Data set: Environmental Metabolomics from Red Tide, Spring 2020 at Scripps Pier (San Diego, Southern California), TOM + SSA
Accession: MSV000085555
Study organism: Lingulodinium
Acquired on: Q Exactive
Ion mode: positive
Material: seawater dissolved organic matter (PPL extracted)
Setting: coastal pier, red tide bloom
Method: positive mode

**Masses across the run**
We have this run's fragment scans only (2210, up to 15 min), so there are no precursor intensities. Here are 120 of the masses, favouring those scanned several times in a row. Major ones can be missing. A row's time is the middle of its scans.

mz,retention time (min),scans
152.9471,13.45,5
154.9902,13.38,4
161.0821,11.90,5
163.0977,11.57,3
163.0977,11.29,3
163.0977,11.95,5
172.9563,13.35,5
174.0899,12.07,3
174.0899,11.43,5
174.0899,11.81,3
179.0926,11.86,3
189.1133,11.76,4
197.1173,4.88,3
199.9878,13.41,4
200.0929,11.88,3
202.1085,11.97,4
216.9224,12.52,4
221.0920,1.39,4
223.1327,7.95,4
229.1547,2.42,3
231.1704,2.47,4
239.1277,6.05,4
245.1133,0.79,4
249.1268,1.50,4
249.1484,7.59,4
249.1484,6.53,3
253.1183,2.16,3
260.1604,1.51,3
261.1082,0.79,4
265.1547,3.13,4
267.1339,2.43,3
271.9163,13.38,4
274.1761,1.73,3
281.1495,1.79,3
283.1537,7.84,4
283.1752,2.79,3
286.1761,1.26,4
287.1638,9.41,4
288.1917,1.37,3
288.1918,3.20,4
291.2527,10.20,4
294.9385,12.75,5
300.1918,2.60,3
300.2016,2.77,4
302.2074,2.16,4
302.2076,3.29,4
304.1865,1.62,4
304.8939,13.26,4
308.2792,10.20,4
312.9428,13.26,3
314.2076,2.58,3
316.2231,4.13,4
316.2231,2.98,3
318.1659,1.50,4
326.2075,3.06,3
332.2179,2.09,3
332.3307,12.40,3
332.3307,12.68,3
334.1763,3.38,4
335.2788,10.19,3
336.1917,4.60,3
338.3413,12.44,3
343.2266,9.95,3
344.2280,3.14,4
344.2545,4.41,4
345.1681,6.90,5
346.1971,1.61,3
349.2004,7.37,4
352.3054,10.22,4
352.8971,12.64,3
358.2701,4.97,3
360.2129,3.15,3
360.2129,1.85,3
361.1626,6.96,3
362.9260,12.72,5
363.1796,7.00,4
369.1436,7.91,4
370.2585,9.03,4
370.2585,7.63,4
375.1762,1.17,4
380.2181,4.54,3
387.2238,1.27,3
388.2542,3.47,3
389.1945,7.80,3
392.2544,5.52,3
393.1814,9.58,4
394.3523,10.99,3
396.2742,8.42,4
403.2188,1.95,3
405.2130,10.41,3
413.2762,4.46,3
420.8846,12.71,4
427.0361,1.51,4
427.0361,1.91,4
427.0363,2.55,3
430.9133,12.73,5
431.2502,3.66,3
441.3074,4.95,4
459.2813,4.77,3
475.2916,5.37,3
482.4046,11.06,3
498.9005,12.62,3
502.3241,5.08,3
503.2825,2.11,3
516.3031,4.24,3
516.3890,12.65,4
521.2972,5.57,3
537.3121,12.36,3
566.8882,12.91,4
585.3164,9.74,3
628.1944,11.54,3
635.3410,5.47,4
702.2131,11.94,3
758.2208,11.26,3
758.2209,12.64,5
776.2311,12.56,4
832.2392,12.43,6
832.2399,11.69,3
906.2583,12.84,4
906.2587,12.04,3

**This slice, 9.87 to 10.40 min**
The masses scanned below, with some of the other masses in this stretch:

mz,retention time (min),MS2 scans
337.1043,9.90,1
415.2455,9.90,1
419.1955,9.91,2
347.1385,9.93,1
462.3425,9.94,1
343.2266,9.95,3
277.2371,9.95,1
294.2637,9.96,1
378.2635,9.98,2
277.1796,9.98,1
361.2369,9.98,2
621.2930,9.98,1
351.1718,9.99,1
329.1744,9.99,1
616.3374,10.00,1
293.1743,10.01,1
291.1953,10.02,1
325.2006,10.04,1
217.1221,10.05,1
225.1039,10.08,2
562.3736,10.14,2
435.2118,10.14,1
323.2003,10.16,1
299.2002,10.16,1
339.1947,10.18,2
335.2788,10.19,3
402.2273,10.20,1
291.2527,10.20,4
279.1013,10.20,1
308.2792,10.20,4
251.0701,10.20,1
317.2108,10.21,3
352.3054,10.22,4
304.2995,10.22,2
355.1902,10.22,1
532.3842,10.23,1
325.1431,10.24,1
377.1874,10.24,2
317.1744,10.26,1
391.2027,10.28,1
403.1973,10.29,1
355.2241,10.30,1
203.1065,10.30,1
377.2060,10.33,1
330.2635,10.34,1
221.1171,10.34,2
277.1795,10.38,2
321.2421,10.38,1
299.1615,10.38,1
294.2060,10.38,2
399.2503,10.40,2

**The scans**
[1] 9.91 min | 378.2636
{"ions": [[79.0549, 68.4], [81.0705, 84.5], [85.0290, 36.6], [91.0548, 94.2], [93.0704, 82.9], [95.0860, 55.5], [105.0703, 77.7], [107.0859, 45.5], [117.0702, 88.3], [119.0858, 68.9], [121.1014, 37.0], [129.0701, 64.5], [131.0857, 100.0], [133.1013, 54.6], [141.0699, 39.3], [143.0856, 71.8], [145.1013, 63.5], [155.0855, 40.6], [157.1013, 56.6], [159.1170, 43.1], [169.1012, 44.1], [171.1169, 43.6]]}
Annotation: Composition C22H36NO4+; not identified further.
Peaks: 171.1169 = C13H15+; 169.1012 = C13H13+; 159.1170 = C12H15+; 157.1013 = C12H13+; 155.0855 = C12H11+; 145.1013 = C11H13+; 143.0856 = C11H11+; 141.0699 = C11H9+; 133.1013 = C10H13+; 131.0857 = C10H11+; 129.0701 = C10H9+; 121.1014 = C9H13+; 119.0858 = C9H11+; 117.0702 = C9H9+; 107.0859 = C8H11+; 105.0703 = C8H9+; 95.0860 = C7H11+; 93.0704 = C7H9+; 91.0548 = C7H7+; 85.0290 = C4H5O2+; 81.0705 = C6H9+; 79.0549 = C6H7+

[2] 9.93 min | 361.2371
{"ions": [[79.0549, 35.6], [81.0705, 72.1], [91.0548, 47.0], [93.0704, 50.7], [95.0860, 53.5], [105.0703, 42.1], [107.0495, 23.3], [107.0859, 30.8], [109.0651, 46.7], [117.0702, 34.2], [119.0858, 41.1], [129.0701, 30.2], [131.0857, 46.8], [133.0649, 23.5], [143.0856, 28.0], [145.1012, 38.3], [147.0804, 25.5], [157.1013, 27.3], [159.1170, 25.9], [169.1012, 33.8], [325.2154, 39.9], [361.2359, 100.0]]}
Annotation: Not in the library, but it fragments like 5-[2-(furan-3-yl)ethyl]-8a-(hydroxymethyl)-5,6-dimethyl-3,4,4a,6,7,8-hexahydronaphthalene-1-carboxylic acid (CC1CCC2(CO)C(C(=O)O)=CCCC2C1(C)CCc1ccoc1) offset by +28.0313 = +C2H4. Likely C22H32O4, observed as [M+H]+. The scaffold is a hypothesis.
Peaks: 361.2359 = C22H33O4+ precursor; 325.2154 = C22H29O2+ loss of 2 H2O; 169.1012 = C13H13+; 159.1170 = C12H15+; 157.1013 = C12H13+; 147.0804 = C10H11O+; 145.1012 = C11H13+; 143.0856 = C11H11+; 133.0649 = C9H9O+; 131.0857 = C10H11+; 129.0701 = C10H9+; 119.0858 = C9H11+; 117.0702 = C9H9+; 109.0651 = C7H9O+; 107.0859 = C8H11+; 107.0495 = C7H7O+; 105.0703 = C8H9+; 95.0860 = C7H11+; 93.0704 = C7H9+; 91.0548 = C7H7+; 81.0705 = C6H9+; 79.0549 = C6H7+

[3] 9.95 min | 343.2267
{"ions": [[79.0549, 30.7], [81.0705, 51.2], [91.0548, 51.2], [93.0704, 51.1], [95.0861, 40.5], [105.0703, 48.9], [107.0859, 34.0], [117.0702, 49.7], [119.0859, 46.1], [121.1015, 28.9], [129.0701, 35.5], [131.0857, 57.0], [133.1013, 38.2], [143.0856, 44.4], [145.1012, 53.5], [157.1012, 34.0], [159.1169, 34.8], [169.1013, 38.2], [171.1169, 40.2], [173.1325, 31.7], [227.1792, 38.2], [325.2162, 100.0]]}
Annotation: Appears at about the same time as scan 2, and together they fit one molecule, C22H32O4, as [M+H]+ there and [M+H-H2O]+ here. The ion is then C22H31O3+.
Peaks: 325.2162 = C22H29O2+ loss of H2O; 227.1792 = C17H23+; 173.1325 = C13H17+; 171.1169 = C13H15+; 169.1013 = C13H13+; 159.1169 = C12H15+; 157.1012 = C12H13+; 145.1012 = C11H13+; 143.0856 = C11H11+; 133.1013 = C10H13+; 131.0857 = C10H11+; 129.0701 = C10H9+; 121.1015 = C9H13+; 119.0859 = C9H11+; 117.0702 = C9H9+; 107.0859 = C8H11+; 105.0703 = C8H9+; 95.0861 = C7H11+; 93.0704 = C7H9+; 91.0548 = C7H7+; 81.0705 = C6H9+; 79.0549 = C6H7+

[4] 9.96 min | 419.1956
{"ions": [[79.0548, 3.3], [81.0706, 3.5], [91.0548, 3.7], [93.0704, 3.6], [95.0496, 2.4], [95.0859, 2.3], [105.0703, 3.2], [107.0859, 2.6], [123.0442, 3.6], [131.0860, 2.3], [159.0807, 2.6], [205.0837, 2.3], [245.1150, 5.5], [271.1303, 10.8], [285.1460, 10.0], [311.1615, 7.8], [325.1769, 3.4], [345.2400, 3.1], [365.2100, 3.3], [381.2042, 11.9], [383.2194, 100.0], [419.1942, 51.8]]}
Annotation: Likely formula C22H33ClO4 ([M+Na]+, ion C22H33ClNaO4+).
Peaks: 419.1942 = C22H33ClNaO4+ precursor; 383.2194 = C22H32NaO4+ loss of HCl; 311.1615 = C18H24NaO3+; 285.1460 = C16H22NaO3+; 271.1303 = C15H20NaO3+; 245.1150 = C13H18NaO3+

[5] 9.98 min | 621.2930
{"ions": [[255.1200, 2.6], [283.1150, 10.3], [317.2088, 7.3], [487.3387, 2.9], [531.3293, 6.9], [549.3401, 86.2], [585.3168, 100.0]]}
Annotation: Ion formula probably C28H46NO14+. What was isolated is the M+1 isotope of that ion.

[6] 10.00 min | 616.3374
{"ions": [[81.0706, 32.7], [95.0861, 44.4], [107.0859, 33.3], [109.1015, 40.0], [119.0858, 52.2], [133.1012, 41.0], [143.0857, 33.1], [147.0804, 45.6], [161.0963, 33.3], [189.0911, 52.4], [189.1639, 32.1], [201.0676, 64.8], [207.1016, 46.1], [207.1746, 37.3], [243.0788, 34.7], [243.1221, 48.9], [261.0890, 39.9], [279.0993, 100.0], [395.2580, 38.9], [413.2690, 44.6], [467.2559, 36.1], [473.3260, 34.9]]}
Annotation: Small ions: 143.0857 C11H11+, 133.1012 C10H13+, 119.0858 C9H11+, 109.1015 C8H13+, 107.0859 C8H11+, 95.0861 C7H11+, 81.0706 C6H9+.

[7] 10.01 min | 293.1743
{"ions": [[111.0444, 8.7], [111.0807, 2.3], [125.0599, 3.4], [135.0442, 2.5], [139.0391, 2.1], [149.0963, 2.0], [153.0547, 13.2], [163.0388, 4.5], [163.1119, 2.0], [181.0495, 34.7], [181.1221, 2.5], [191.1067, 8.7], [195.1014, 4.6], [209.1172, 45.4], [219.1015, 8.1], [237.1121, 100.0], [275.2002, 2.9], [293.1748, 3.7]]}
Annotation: Likely formula C17H24O4 ([M+H]+, ion C17H25O4+).
Peaks: 293.1748 = C17H25O4+ precursor; 237.1121 = C13H17O4+ loss of C4H8; 219.1015 = C13H15O3+ loss of C4H10O; 209.1172 = C12H17O3+ loss of C5H8O; 195.1014 = C11H15O3+ loss of C6H10O; 191.1067 = C12H15O2+; 181.0495 = C9H9O4+; 163.0388 = C9H7O3+; 153.0547 = C8H9O3+; 111.0444 = C6H7O2+

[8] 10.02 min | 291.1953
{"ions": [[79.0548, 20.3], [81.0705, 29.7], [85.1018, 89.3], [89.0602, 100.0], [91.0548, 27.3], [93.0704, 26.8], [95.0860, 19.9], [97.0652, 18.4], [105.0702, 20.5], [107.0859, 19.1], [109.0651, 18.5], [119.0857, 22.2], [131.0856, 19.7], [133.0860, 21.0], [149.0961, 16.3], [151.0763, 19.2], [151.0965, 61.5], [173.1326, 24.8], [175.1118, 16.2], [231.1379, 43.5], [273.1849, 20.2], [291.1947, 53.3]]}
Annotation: Likely formula C18H26O3 ([M+H]+, ion C18H27O3+).
Peaks: 291.1947 = C18H27O3+ precursor; 273.1849 = C18H25O2+ loss of H2O; 231.1379 = C15H19O2+ loss of C3H8O; 175.1118 = C12H15O+; 173.1326 = C13H17+; 151.0763 = C9H11O2+; 149.0961 = C10H13O+; 131.0856 = C10H11+; 119.0857 = C9H11+; 109.0651 = C7H9O+; 107.0859 = C8H11+; 105.0702 = C8H9+; 97.0652 = C6H9O+; 95.0860 = C7H11+; 93.0704 = C7H9+; 91.0548 = C7H7+; 85.1018 = C6H13+; 81.0705 = C6H9+; 79.0548 = C6H7+

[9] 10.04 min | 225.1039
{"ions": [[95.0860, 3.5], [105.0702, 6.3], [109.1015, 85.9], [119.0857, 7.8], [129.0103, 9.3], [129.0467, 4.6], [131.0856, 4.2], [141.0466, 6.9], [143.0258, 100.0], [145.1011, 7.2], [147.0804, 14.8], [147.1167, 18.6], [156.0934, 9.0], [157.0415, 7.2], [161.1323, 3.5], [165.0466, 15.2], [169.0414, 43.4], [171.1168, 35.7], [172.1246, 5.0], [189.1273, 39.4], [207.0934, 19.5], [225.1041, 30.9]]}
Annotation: Likely formula C13H17ClO ([M+H]+, ion C13H18ClO+).
Peaks: 225.1041 = C13H18ClO+ precursor; 207.0934 = C13H16Cl+ loss of H2O; 189.1273 = C13H17O+ loss of HCl; 171.1168 = C13H15+; 169.0414 = C9H10ClO+ loss of C4H8; 165.0466 = C10H10Cl+ loss of C3H8O; 157.0415 = C8H10ClO+ loss of C5H8; 147.1167 = C11H15+ loss of C2H3ClO; 147.0804 = C10H11O+ loss of C3H7Cl; 145.1011 = C11H13+ loss of C2H5ClO; 143.0258 = C7H8ClO+ loss of C6H10; 141.0466 = C8H10Cl+ loss of C5H8O; 131.0856 = C10H11+ loss of C3H7ClO; 129.0467 = C7H10Cl+ loss of C6H8O; 129.0103 = C6H6ClO+ loss of C7H12; 119.0857 = C9H11+; 109.1015 = C8H13+; 105.0702 = C8H9+

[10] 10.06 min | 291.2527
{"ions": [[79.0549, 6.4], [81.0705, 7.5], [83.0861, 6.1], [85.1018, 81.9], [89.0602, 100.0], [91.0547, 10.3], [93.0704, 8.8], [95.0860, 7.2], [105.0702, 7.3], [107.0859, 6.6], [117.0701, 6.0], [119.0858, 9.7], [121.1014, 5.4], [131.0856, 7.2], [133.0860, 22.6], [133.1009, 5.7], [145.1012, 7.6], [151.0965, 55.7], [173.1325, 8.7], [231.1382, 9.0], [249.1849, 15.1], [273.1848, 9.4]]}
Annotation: Likely formula C16H34O4 ([M+H]+, ion C16H35O4+). Likely class: Organooxygen compounds.
Peaks: 151.0965 = C6H15O4+; 133.1009 = C10H13+; 121.1014 = C9H13+; 119.0858 = C9H11+; 107.0859 = C8H11+; 105.0702 = C8H9+; 95.0860 = C7H11+; 93.0704 = C7H9+; 91.0547 = C7H7+; 85.1018 = C6H13+; 83.0861 = C6H11+; 81.0705 = C6H9+; 79.0549 = C6H7+

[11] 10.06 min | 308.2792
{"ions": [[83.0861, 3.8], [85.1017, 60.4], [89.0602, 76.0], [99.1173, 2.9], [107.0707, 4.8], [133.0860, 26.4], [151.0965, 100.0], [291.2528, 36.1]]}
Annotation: Elutes with scan 10, and the two masses fit one molecule, C16H34O4, as [M+H]+ there and [M+NH4]+ here. Tentatively 2-[2-(2-decoxyethoxy)ethoxy]ethanol, CCCCCCCCCCOCCOCCOCCO or a related isomer (C16H34O4, [M+NH4]+). Likely class: Organooxygen compounds.
Peaks: 291.2528 = C16H35O4+ loss of NH3; 151.0965 = C6H15O4+; 107.0707 = C4H11O3+; 85.1017 = C6H13+

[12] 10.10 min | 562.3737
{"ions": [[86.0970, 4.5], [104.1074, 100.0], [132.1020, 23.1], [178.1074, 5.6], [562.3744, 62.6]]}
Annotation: Tentatively LDGCC 22:6, CCC=CCC=CCC=CCC=CCC=CCC=CCCC(=O)OCC(O)COC(OCC[N+](C)(C)C)C(=O)[O-] or a related isomer (C32H51NO7, [M+H]+). Likely class: Glycerolipids.
Peaks: 562.3744 = C32H52NO7+ precursor; 178.1074 = C7H16NO4+; 132.1020 = C6H14NO2+; 104.1074 = C5H14NO+; 86.0970 = C5H12N+

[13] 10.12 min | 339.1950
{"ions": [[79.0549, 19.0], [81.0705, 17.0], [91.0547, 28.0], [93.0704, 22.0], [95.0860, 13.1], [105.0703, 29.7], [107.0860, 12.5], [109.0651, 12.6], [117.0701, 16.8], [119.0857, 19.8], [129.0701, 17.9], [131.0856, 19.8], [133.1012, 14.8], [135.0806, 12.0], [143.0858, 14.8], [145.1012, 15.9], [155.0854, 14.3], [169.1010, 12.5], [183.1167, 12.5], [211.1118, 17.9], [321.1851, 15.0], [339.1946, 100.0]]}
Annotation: Composition C22H27O3+; not identified further.
Peaks: 339.1946 = C22H27O3+ precursor; 321.1851 = C22H25O2+ loss of H2O; 211.1118 = C15H15O+; 183.1167 = C14H15+; 169.1010 = C13H13+; 155.0854 = C12H11+; 145.1012 = C11H13+; 143.0858 = C11H11+; 135.0806 = C9H11O+; 133.1012 = C10H13+; 131.0856 = C10H11+; 129.0701 = C10H9+; 119.0857 = C9H11+; 117.0701 = C9H9+; 109.0651 = C7H9O+; 107.0860 = C8H11+; 105.0703 = C8H9+; 95.0860 = C7H11+; 93.0704 = C7H9+; 91.0547 = C7H7+; 81.0705 = C6H9+; 79.0549 = C6H7+

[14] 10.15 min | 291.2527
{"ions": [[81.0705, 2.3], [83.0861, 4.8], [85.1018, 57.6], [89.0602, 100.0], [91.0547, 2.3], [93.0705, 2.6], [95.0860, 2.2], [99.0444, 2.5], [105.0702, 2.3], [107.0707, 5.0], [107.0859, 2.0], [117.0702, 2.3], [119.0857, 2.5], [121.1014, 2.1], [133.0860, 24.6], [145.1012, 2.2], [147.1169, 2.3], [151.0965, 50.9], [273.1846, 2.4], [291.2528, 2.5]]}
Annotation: Comes out with scan 11, and together they fit one molecule, C16H34O4, as [M+NH4]+ there and [M+H]+ here. So this ion is probably C16H35O4+.
Peaks: 291.2528 = C16H35O4+ precursor; 151.0965 = C6H15O4+; 107.0707 = C4H11O3+; 85.1018 = C6H13+; 83.0861 = C6H11+

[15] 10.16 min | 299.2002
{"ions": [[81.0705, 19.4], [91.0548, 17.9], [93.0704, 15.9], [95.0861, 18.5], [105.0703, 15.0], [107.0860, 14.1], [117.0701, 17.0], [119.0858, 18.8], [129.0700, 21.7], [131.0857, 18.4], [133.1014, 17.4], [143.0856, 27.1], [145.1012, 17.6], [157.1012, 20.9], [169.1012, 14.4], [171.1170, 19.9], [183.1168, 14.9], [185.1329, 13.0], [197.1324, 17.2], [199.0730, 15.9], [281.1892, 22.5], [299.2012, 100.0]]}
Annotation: Composition C20H27O2+; not identified further.
Peaks: 299.2012 = C20H27O2+ precursor; 281.1892 = C20H25O+ loss of H2O; 197.1324 = C15H17+; 185.1329 = C14H17+; 183.1168 = C14H15+; 171.1170 = C13H15+; 169.1012 = C13H13+; 157.1012 = C12H13+; 145.1012 = C11H13+; 143.0856 = C11H11+; 133.1014 = C10H13+; 131.0857 = C10H11+; 129.0700 = C10H9+; 119.0858 = C9H11+; 117.0701 = C9H9+; 107.0860 = C8H11+; 105.0703 = C8H9+; 95.0861 = C7H11+; 93.0704 = C7H9+; 91.0548 = C7H7+; 81.0705 = C6H9+

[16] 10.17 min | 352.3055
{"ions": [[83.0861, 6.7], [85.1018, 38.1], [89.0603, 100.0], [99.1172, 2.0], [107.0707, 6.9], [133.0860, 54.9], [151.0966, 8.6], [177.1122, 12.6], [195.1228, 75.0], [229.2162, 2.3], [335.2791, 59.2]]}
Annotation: Likely formula C18H38O5 ([M+NH4]+, ion C18H42NO5+). Likely class: Organooxygen compounds.
Peaks: 335.2791 = C18H39O5+ loss of NH3; 195.1228 = C8H19O5+; 151.0966 = C6H15O4+; 107.0707 = C4H11O3+; 85.1018 = C6H13+; 83.0861 = C6H11+
Possible structures for C18H38O5 [M+NH4]+ (probability): 2-[2-[2-(2-decoxyethoxy)ethoxy]ethoxy]ethanol, CCCCCCCCCCOCCOCCOCCOCCO, p=0.37; 2-[2-[2-[2-(8-methylnonoxy)ethoxy]ethoxy]ethoxy]ethanol, CC(C)CCCCCCCOCCOCCOCCOCCO, p=0.05; something else, p=0.58

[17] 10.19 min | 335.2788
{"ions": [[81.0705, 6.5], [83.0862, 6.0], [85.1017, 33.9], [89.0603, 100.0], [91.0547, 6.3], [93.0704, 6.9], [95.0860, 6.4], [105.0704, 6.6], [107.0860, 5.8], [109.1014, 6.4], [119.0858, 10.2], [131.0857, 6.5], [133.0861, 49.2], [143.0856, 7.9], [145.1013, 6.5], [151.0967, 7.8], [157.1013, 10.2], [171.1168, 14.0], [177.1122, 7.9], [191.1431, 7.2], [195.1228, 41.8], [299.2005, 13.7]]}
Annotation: Comes out with scan 16, and the two masses fit one molecule, C18H38O5, as [M+NH4]+ there and [M+H]+ here. That would make the ion C18H39O5+.
Peaks: 195.1228 = C8H19O5+; 151.0967 = C6H15O4+; 145.1013 = C11H13+; 131.0857 = C10H11+; 119.0858 = C9H11+; 109.1014 = C8H13+; 107.0860 = C8H11+; 105.0704 = C8H9+; 95.0860 = C7H11+; 93.0704 = C7H9+; 91.0547 = C7H7+; 85.1017 = C6H13+; 83.0862 = C6H11+; 81.0705 = C6H9+
Possible structures for C18H38O5 [M+H]+ (probability): 2-[2-[2-(2-decoxyethoxy)ethoxy]ethoxy]ethanol, CCCCCCCCCCOCCOCCOCCOCCO, p=0.17; something else, p=0.83

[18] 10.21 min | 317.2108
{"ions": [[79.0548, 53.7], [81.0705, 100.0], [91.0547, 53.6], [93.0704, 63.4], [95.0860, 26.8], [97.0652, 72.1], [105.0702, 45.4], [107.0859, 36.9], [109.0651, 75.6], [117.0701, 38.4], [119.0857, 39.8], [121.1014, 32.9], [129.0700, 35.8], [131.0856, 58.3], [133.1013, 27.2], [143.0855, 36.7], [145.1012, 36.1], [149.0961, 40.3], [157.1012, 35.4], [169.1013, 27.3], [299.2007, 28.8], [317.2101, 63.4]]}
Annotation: Likely formula C20H28O3 ([M+H]+, ion C20H29O3+).
Peaks: 317.2101 = C20H29O3+ precursor; 299.2007 = C20H27O2+ loss of H2O; 169.1013 = C13H13+; 157.1012 = C12H13+; 149.0961 = C10H13O+; 145.1012 = C11H13+; 143.0855 = C11H11+; 133.1013 = C10H13+; 131.0856 = C10H11+; 129.0700 = C10H9+; 121.1014 = C9H13+; 119.0857 = C9H11+; 117.0701 = C9H9+; 109.0651 = C7H9O+; 107.0859 = C8H11+; 105.0702 = C8H9+; 97.0652 = C6H9O+; 95.0860 = C7H11+; 93.0704 = C7H9+; 91.0547 = C7H7+; 81.0705 = C6H9+; 79.0548 = C6H7+
Possible structures for C20H28O3 [M+H]+ (probability): CCC=CC=COC=CC=CCC=CCC=CCCCC(=O)O, p=0.07; CC=CC1CC2OC2C1C=CCC=CCC=CCCCC(=O)O, p=0.04; CCC=CCC1C(=O)C=CC1CC=CCC=CCCCC(=O)O, p=0.04; something else, p=0.85

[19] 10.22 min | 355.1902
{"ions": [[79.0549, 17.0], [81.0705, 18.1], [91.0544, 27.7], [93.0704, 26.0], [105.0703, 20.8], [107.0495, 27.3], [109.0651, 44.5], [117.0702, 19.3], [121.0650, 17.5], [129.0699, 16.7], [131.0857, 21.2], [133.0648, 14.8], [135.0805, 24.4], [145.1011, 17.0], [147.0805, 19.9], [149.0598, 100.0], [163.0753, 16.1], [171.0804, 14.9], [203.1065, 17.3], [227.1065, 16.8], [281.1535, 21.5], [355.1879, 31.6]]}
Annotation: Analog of Gestoden (C#CC1(O)C=CC2C3CC=C4CC(=O)CCC4C3CCC21CC); mass difference +43.9898, +CO2. That gives C22H26O4 ([M+H]+). The scaffold is a hypothesis.
Peaks: 355.1879 = C22H27O4+ precursor; 227.1065 = C15H15O2+; 203.1065 = C13H15O2+; 163.0753 = C10H11O2+; 149.0598 = C9H9O2+; 147.0805 = C10H11O+; 145.1011 = C11H13+; 135.0805 = C9H11O+; 133.0648 = C9H9O+; 131.0857 = C10H11+; 129.0699 = C10H9+; 121.0650 = C8H9O+; 117.0702 = C9H9+; 109.0651 = C7H9O+; 107.0495 = C7H7O+; 105.0703 = C8H9+; 93.0704 = C7H9+; 91.0544 = C7H7+; 81.0705 = C6H9+; 79.0549 = C6H7+

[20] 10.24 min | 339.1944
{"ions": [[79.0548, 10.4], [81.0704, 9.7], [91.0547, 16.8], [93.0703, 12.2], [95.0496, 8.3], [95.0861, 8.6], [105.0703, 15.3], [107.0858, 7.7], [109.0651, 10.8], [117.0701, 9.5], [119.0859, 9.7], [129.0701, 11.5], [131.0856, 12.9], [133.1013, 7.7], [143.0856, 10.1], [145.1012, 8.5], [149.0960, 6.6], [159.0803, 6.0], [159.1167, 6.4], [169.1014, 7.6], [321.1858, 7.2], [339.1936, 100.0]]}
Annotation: Ion formula probably C20H28NaO3+. This ion alone may not settle the call.
Peaks: 339.1936 = C20H28NaO3+ precursor; 169.1014 = C13H13+; 159.1167 = C12H15+; 159.0803 = C11H11O+; 149.0960 = C10H13O+; 145.1012 = C11H13+; 143.0856 = C11H11+; 133.1013 = C10H13+; 131.0856 = C10H11+; 129.0701 = C10H9+; 119.0859 = C9H11+; 117.0701 = C9H9+; 109.0651 = C7H9O+; 107.0858 = C8H11+; 105.0703 = C8H9+; 95.0861 = C7H11+; 95.0496 = C6H7O+; 93.0703 = C7H9+; 91.0547 = C7H7+; 81.0704 = C6H9+; 79.0548 = C6H7+

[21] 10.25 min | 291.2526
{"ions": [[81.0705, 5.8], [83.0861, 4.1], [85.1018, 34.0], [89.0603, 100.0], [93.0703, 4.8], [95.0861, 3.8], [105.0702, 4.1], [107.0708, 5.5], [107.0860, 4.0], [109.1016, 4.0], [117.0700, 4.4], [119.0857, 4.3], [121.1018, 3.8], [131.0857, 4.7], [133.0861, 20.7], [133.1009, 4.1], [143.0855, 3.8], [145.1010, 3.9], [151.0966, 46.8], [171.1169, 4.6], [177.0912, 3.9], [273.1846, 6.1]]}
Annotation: Appears at about the same time as scan 11, and the two masses fit one molecule, C16H34O4, as [M+NH4]+ there and [M+H]+ here. So this ion is probably C16H35O4+.
Peaks: 151.0966 = C6H15O4+; 133.1009 = C10H13+; 119.0857 = C9H11+; 109.1016 = C8H13+; 107.0860 = C8H11+; 107.0708 = C4H11O3+; 105.0702 = C8H9+; 93.0703 = C7H9+; 85.1018 = C6H13+; 83.0861 = C6H11+; 81.0705 = C6H9+

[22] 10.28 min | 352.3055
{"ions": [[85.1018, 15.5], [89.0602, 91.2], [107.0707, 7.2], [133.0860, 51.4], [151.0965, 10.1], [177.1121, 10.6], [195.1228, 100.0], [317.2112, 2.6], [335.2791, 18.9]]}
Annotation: Likely formula C18H38O5 ([M+NH4]+, ion C18H42NO5+). Likely class: Organooxygen compounds.
Peaks: 335.2791 = C18H39O5+ loss of NH3; 195.1228 = C8H19O5+; 151.0965 = C6H15O4+; 107.0707 = C4H11O3+; 85.1018 = C6H13+
Possible structures for C18H38O5 [M+NH4]+ (probability): 2-[2-[2-(2-decoxyethoxy)ethoxy]ethoxy]ethanol, CCCCCCCCCCOCCOCCOCCOCCO, p=0.37; 2-[2-[2-[2-(8-methylnonoxy)ethoxy]ethoxy]ethoxy]ethanol, CC(C)CCCCCCCOCCOCCOCCOCCO, p=0.05; something else, p=0.58

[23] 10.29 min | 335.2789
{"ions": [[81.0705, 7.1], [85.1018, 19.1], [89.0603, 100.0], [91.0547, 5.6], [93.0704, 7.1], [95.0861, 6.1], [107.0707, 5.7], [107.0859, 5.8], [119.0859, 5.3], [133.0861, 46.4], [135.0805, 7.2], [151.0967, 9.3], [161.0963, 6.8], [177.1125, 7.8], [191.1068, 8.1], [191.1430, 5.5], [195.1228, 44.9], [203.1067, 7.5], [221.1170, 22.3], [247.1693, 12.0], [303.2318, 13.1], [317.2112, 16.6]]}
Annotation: Elutes with scan 16, and the two masses fit one molecule, C18H38O5, as [M+NH4]+ there and [M+H]+ here. So this ion is probably C18H39O5+.
Peaks: 195.1228 = C8H19O5+; 151.0967 = C6H15O4+; 135.0805 = C9H11O+; 119.0859 = C9H11+; 107.0859 = C8H11+; 107.0707 = C4H11O3+; 95.0861 = C7H11+; 93.0704 = C7H9+; 91.0547 = C7H7+; 85.1018 = C6H13+; 81.0705 = C6H9+

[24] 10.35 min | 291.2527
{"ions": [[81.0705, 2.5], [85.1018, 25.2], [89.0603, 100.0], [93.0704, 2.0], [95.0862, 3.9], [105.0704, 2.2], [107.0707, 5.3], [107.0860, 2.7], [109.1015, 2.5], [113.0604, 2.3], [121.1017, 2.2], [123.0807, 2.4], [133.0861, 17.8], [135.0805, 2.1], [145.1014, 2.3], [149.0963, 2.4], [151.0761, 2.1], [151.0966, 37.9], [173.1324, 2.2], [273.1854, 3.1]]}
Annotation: This mass peaks at the same time as that of scan 11, and the two masses fit one molecule, C16H34O4, as [M+NH4]+ there and [M+H]+ here. The ion is then C16H35O4+.
Peaks: 151.0966 = C6H15O4+; 107.0707 = C4H11O3+; 85.1018 = C6H13+

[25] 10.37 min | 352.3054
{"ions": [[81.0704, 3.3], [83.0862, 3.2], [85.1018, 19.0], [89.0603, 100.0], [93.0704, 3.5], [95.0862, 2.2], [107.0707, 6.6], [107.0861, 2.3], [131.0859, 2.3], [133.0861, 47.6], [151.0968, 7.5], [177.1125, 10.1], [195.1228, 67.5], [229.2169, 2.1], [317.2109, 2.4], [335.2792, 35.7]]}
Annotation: Likely formula C18H38O5 ([M+NH4]+, ion C18H42NO5+). Likely class: Organooxygen compounds.
Peaks: 335.2792 = C18H39O5+ loss of NH3; 195.1228 = C8H19O5+; 151.0968 = C6H15O4+; 107.0707 = C4H11O3+; 85.1018 = C6H13+
Possible structures for C18H38O5 [M+NH4]+ (probability): 2-[2-[2-(2-decoxyethoxy)ethoxy]ethoxy]ethanol, CCCCCCCCCCOCCOCCOCCOCCO, p=0.37; 2-[2-[2-[2-(8-methylnonoxy)ethoxy]ethoxy]ethoxy]ethanol, CC(C)CCCCCCCOCCOCCOCCOCCO, p=0.05; something else, p=0.58

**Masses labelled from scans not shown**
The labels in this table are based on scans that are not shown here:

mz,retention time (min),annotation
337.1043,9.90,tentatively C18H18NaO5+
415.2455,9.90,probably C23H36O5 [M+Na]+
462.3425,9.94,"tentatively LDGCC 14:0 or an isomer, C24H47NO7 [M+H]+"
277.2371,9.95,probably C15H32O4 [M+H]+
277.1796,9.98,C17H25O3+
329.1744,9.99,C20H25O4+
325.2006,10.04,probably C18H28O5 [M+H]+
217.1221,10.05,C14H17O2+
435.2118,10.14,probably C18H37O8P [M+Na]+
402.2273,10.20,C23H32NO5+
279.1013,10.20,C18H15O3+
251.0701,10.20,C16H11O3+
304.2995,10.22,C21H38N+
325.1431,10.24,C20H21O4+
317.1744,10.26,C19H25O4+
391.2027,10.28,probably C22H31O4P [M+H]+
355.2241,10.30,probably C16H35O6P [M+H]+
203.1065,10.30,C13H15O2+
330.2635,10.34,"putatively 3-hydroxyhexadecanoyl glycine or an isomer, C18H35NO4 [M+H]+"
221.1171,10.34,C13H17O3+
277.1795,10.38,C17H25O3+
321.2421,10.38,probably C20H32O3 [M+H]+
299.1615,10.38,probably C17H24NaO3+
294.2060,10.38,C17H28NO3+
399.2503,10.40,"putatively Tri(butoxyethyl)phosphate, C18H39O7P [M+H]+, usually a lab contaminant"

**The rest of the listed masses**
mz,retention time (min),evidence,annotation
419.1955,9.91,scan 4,probably C22H33ClO4 [M+Na]+
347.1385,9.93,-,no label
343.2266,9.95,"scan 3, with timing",probably [M+H-H2O]+ of the molecule that gives 361.2369 (C22H32O4)
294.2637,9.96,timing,probably [M+NH4]+ of the molecule that gives 277.2371 (C15H32O4)
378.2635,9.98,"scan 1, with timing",probably [M+NH4]+ of the molecule that gives 361.2369 (C22H32O4)
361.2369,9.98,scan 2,probably C22H32O4 [M+H]+
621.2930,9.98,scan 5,perhaps an isotope peak of C28H46NO14+
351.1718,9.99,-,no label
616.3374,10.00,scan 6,no label
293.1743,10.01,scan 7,probably C17H24O4 [M+H]+
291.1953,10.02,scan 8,probably C18H26O3 [M+H]+
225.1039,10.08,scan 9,probably C13H17ClO [M+H]+
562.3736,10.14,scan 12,"tentatively LDGCC 22:6 or an isomer, C32H51NO7 [M+H]+"
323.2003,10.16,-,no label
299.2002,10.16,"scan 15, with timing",probably [M+H-H2O]+ of the molecule that gives 317.2108 (C20H28O3)
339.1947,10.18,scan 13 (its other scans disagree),C22H27O3+
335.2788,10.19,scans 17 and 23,probably C18H38O5 [M+H]+
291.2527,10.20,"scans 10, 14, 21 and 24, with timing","probably [M+H]+ of the molecule that gives 308.2792 (tentatively 2-[2-(2-decoxyethoxy)ethoxy]ethanol or an isomer), usually a lab contaminant"
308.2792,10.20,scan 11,"tentatively 2-[2-(2-decoxyethoxy)ethoxy]ethanol or an isomer, C16H34O4 [M+NH4]+, usually a lab contaminant"
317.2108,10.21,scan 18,probably C20H28O3 [M+H]+
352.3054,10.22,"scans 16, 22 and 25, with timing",probably [M+NH4]+ of the molecule that gives 335.2788 (C18H38O5)
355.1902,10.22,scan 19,probably C22H26O4 [M+H]+
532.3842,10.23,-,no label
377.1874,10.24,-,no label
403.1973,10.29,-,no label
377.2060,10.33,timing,probably [M+Na]+ of the molecule that gives 355.2241 (C16H35O6P)

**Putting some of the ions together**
- At 9.95 min, 2 masses probably come from one molecule, C15H32O4: 277.2371 [M+H]+ and 294.2637 [M+NH4]+.
- At 9.98 min, 3 masses probably come from one molecule, C22H32O4: 361.2369 [M+H]+, 378.2635 [M+NH4]+ and 343.2266 [M+H-H2O]+.
- At 10.19 min, 2 masses probably come from one molecule, C18H38O5: 335.2788 [M+H]+ and 352.3054 [M+NH4]+.
- At 10.20 min, 2 masses probably come from one molecule, tentatively 2-[2-(2-decoxyethoxy)ethoxy]ethanol or an isomer (C16H34O4), usually a lab contaminant: 308.2792 [M+NH4]+ and 291.2527 [M+H]+.
- At 10.21 min, 2 masses probably come from one molecule, C20H28O3: 317.2108 [M+H]+ and 299.2002 [M+H-H2O]+.
- At 10.30 min, 2 masses probably come from one molecule, C16H35O6P: 355.2241 [M+H]+ and 377.2060 [M+Na]+.